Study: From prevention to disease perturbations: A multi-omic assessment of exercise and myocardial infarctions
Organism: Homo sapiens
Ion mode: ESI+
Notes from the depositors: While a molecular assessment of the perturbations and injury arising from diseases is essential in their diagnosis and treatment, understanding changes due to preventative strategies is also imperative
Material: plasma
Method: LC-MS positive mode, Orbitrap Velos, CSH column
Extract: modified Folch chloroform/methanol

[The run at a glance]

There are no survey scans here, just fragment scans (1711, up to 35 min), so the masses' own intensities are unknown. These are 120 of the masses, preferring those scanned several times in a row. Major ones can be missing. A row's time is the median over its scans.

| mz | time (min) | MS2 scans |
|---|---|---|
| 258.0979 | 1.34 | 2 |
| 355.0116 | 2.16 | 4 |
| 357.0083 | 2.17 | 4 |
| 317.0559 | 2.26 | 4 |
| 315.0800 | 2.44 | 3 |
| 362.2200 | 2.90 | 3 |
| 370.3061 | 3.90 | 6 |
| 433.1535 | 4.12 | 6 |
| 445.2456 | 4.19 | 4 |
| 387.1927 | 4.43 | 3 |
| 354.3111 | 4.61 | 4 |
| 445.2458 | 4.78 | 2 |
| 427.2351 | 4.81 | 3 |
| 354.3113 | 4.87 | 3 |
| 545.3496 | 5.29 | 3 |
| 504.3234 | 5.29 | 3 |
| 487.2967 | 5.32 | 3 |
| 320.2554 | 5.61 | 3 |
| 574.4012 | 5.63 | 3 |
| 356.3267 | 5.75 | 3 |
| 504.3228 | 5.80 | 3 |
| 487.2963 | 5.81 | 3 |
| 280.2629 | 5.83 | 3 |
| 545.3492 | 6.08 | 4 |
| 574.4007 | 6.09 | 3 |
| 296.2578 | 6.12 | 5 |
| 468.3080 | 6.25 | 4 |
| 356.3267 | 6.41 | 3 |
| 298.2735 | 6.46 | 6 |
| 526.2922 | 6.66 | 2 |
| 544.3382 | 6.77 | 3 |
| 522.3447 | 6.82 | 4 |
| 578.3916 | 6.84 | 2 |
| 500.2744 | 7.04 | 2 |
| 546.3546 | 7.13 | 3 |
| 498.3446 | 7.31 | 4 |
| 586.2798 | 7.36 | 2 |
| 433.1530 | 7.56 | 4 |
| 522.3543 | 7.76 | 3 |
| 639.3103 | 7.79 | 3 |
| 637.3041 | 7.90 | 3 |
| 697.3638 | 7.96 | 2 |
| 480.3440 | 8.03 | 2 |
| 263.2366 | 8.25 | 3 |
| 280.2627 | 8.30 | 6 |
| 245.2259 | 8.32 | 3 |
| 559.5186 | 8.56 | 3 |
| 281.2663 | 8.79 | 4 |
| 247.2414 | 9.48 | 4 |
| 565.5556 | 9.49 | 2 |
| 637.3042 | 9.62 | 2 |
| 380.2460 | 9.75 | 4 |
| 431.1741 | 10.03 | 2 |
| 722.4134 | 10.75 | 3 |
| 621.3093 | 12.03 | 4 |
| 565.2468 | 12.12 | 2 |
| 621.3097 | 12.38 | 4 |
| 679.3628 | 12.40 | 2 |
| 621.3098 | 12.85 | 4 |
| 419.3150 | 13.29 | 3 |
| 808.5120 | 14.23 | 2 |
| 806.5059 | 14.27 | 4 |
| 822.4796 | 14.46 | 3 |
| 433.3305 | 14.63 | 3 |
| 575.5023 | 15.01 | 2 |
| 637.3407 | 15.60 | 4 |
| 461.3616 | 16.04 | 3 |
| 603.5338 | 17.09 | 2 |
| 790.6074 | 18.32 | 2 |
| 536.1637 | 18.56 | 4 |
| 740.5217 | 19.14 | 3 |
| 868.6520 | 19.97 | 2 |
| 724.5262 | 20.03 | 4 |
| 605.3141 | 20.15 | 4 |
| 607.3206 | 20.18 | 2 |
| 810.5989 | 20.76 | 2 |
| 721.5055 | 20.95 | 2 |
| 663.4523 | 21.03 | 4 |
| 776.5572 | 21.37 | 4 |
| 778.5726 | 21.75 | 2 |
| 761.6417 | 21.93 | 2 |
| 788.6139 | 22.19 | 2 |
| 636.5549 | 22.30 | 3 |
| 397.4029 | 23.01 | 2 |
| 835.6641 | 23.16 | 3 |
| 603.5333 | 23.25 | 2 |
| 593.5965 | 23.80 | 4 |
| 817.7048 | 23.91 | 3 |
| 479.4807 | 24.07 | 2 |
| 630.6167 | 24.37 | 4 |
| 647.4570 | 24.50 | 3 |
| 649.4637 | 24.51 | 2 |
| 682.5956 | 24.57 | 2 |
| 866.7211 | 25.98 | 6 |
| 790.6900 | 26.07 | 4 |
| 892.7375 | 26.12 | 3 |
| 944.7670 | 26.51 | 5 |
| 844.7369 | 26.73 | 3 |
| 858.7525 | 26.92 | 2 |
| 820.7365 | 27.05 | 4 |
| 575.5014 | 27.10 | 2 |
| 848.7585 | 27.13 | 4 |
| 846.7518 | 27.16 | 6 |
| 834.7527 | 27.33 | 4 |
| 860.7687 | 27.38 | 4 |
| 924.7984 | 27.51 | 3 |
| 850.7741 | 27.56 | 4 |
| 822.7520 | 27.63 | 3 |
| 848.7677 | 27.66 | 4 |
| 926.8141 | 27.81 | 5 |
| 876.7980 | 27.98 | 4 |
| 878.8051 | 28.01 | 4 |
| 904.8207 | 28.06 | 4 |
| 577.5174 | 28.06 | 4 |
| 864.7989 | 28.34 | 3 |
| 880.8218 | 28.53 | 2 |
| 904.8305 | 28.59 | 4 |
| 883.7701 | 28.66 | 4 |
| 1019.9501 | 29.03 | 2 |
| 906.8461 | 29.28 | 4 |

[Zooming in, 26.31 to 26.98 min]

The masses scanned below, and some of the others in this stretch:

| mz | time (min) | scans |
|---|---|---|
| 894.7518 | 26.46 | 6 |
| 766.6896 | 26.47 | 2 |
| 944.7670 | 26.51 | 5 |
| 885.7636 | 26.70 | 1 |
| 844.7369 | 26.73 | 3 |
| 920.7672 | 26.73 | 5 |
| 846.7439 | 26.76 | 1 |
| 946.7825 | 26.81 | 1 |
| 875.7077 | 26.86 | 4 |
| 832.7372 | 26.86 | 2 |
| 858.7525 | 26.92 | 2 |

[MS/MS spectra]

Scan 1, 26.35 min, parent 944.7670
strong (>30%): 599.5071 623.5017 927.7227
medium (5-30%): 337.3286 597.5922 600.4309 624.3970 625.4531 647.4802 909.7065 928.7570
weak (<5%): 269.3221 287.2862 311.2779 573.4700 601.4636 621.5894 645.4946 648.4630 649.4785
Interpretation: Composition C61H102NO6+; not identified further. (p = 0.98). Likely class: Glycerolipids. This scan alone may not settle the call.
Assigned peaks:
623.5017: C41H67O4+
599.5071: C42H65NO+•

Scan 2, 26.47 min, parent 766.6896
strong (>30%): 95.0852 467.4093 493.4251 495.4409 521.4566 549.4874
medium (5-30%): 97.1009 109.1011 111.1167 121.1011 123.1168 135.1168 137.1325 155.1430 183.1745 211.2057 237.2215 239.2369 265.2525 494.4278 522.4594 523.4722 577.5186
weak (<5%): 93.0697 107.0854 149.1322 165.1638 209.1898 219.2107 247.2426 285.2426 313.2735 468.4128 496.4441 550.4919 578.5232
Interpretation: Level 3: TG 44:1 | C47H88O6 | [M+NH4]+.
Assigned peaks:
577.5186: C37H69O4+
549.4874: C35H65O4+
523.4722: C33H63O4+
521.4566: C33H61O4+
495.4409: C31H59O4+
493.4251: C31H57O4+
467.4093: C29H55O4+
265.2525: C18H33O+
239.2369: C16H31O+
237.2215: C16H29O+
219.2107: C16H27+
211.2057: C14H27O+
209.1898: C14H25O+
183.1745: C12H23O+
155.1430: C10H19O+
149.1322: C11H17+
137.1325: C10H17+
135.1168: C10H15+
123.1168: C9H15+
121.1011: C9H13+
111.1167: C8H15+
109.1011: C8H13+
97.1009: C7H13+
95.0852: C7H11+

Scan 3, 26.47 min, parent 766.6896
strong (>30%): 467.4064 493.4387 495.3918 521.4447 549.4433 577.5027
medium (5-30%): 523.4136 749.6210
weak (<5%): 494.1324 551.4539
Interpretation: Composition C47H92NO6+; not identified further.

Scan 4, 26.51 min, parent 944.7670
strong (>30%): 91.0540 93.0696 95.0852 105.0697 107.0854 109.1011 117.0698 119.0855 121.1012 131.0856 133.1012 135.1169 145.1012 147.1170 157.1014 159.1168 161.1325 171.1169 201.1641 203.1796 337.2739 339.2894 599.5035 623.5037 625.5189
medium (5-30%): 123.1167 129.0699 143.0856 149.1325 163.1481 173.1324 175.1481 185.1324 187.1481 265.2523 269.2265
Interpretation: [M+NH4]+ of TG 58:10, C61H98O6 (rule-based lipid annotation).
Assigned peaks:
625.5189: C41H69O4+
623.5037: C41H67O4+
599.5035: C39H67O4+
339.2894: C21H39O3+
337.2739: C21H37O3+
269.2265: C20H29+
265.2523: C18H33O+
203.1796: C15H23+
201.1641: C15H21+
187.1481: C14H19+
185.1324: C14H17+
175.1481: C13H19+
173.1324: C13H17+
171.1169: C13H15+
163.1481: C12H19+
161.1325: C12H17+
159.1168: C12H15+
157.1014: C12H13+
149.1325: C11H17+
147.1170: C11H15+
145.1012: C11H13+
143.0856: C11H11+
135.1169: C10H15+
133.1012: C10H13+
131.0856: C10H11+
129.0699: C10H9+
123.1167: C9H15+
121.1012: C9H13+
119.0855: C9H11+
117.0698: C9H9+
109.1011: C8H13+
107.0854: C8H11+
105.0697: C8H9+
95.0852: C7H11+
93.0696: C7H9+
91.0540: C7H7+

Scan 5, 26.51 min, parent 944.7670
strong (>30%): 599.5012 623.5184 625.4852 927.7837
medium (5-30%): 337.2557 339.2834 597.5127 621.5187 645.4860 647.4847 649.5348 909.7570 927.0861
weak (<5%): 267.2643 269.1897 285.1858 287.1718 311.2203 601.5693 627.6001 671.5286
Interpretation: Composition C61H102NO6+; not identified further. (p = 0.96). Likely class: Glycerolipids.
Assigned peaks:
645.4860: C43H65O4+
625.4852: C43H63NO2+•
623.5184: C45H67O+
601.5693: C44H73+
599.5012: C39H67O4+
597.5127: C39H67NO3+•
311.2203: C18H31O4+

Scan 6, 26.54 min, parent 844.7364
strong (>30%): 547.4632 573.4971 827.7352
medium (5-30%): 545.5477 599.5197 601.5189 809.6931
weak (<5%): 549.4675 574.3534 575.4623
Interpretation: Composition C53H98NO6+; not identified further. (p = 1.00). Likely class: Glycerolipids.
Assigned peaks:
827.7352: C53H97NO5+•
601.5189: C39H69O4+

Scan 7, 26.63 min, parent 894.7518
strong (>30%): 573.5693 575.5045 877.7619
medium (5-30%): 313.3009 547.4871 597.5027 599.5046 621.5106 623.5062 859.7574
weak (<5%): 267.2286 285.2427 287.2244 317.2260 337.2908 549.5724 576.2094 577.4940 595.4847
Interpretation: Composition C57H100NO6+; not identified further. This scan alone may not settle the call.

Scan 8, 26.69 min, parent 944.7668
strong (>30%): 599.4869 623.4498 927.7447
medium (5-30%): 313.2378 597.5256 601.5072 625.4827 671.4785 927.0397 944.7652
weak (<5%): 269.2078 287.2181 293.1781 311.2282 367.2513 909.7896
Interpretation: Tentative composition C61H102NO6+.

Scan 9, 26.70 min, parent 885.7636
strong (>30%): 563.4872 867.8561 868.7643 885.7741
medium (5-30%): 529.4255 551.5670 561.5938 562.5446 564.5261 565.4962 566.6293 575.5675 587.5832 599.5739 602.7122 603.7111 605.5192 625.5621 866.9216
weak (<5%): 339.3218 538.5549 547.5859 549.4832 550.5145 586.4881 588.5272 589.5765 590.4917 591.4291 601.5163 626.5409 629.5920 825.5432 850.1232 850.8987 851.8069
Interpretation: Composition C55H101N2O6+; not identified further. Another ion of the same compound would help confirm this. (p = 0.90).
Assigned peaks:
885.7741: precursor
868.7643: C55H100N2O5+•
601.5163: C34H69N2O6+
565.4962: C39H65O2+
564.5261: C40H68O+•
529.4255: C34H57O4+

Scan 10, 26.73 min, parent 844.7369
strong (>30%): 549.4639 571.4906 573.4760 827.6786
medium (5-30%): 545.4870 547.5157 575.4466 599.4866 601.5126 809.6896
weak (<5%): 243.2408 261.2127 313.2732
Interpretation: Composition C53H98NO6+; not identified further. This scan alone may not settle the call. Much of the strong signal is not assigned to this ion.

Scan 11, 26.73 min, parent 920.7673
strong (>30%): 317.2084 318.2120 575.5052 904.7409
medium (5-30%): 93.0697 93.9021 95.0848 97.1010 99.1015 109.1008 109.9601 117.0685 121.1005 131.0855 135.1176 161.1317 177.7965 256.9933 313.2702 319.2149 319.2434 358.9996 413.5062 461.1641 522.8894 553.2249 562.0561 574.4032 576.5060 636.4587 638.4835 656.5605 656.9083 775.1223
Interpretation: Composition C59H102NO6+; not identified further.

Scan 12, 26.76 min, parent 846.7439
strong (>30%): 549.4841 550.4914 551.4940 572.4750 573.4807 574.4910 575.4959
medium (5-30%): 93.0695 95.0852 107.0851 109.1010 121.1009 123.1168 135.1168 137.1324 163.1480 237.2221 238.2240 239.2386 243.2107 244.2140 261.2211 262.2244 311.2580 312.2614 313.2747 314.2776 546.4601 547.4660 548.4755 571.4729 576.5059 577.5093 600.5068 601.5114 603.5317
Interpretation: Composition C53H98NO6+; not identified further. The selected precursor is its M+2 isotope peak.

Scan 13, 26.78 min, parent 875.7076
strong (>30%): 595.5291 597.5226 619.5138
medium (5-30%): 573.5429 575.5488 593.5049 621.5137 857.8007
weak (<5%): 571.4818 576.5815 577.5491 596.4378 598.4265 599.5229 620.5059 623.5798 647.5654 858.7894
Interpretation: C55H96NaO6+; most likely C55H96O6 as [M+Na]+. No structure assigned. (p = 0.91). Likely class: Glycerolipids. This scan alone may not settle the call.
Assigned peaks:
573.5429: C35H73O5+

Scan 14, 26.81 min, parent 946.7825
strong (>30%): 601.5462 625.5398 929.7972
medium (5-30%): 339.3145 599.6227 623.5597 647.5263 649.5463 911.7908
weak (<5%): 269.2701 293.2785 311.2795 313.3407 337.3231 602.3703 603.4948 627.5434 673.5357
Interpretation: Composition C61H104NO6+; not identified further. This scan alone may not settle the call.

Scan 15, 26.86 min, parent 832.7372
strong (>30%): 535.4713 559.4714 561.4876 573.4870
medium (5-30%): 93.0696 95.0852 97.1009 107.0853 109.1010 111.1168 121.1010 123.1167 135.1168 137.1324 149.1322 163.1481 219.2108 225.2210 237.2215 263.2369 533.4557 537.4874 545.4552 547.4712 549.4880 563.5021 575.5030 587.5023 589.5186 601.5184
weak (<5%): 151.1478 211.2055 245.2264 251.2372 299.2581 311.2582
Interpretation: [M+NH4]+ of TG 49:3, C52H94O6 (rule-based lipid annotation).
Assigned peaks:
601.5184: C39H69O4+
589.5186: C38H69O4+
587.5023: C38H67O4+
575.5030: C37H67O4+
573.4870: C37H65O4+
563.5021: C36H67O4+
561.4876: C36H65O4+
559.4714: C36H63O4+
549.4880: C35H65O4+
547.4712: C35H63O4+
545.4552: C35H61O4+
537.4874: C34H65O4+
535.4713: C34H63O4+
533.4557: C34H61O4+
311.2582: C19H35O3+
299.2581: C18H35O3+
263.2369: C18H31O+
251.2372: C17H31O+
245.2264: C18H29+
237.2215: C16H29O+
225.2210: C15H29O+
219.2108: C16H27+
211.2055: C14H27O+
163.1481: C12H19+
151.1478: C11H19+
149.1322: C11H17+
137.1324: C10H17+
135.1168: C10H15+
123.1167: C9H15+
121.1010: C9H13+
111.1168: C8H15+
109.1010: C8H13+
107.0853: C8H11+
97.1009: C7H13+
95.0852: C7H11+
93.0696: C7H9+

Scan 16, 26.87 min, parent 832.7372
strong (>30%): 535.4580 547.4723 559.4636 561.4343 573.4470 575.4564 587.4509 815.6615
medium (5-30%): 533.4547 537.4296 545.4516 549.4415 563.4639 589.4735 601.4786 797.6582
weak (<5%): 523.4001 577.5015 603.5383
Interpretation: Composition C52H98NO6+; not identified further.

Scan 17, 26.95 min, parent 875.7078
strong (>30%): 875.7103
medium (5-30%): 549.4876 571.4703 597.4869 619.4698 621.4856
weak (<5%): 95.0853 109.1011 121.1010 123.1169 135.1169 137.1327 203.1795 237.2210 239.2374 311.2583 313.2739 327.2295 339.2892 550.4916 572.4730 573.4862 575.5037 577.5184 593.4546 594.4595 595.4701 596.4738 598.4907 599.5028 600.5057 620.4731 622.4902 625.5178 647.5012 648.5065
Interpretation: C55H96NaO6+; most likely C55H96O6 as [M+Na]+. No structure assigned. (p = 0.96). Likely class: Glycerolipids.
Assigned peaks:
875.7103: precursor
647.5012: C41H68NaO4+
619.4698: C39H64NaO4+
575.5037: C37H67O4+
549.4876: C35H65O4+
339.2892: C21H39O3+
327.2295: C20H32NaO2+
313.2739: C19H37O3+
311.2583: C19H35O3+
239.2374: C16H31O+
237.2210: C16H29O+
203.1795: C15H23+
137.1327: C10H17+
135.1169: C10H15+
123.1169: C9H15+
121.1010: C9H13+
109.1011: C8H13+
95.0853: C7H11+

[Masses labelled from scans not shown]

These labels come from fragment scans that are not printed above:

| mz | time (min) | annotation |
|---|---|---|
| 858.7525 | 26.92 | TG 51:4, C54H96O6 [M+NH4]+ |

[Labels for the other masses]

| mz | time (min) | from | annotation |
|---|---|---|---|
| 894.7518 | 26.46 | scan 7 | probably C57H100NO6+ |
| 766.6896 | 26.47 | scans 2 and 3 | TG 44:1, C47H88O6 [M+NH4]+ |
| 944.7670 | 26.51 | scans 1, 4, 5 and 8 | TG 58:10, C61H98O6 [M+NH4]+ |
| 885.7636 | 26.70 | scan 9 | probably C55H101N2O6+ |
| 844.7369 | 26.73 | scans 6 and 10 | C53H98NO6+ |
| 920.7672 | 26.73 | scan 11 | probably C59H102NO6+ |
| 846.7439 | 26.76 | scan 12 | perhaps an isotope peak of C53H98NO6+ |
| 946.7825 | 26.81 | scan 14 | probably C61H104NO6+ |
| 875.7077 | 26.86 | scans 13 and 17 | probably C55H96O6 [M+Na]+ |
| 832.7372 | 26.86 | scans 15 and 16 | TG 49:3, C52H94O6 [M+NH4]+ |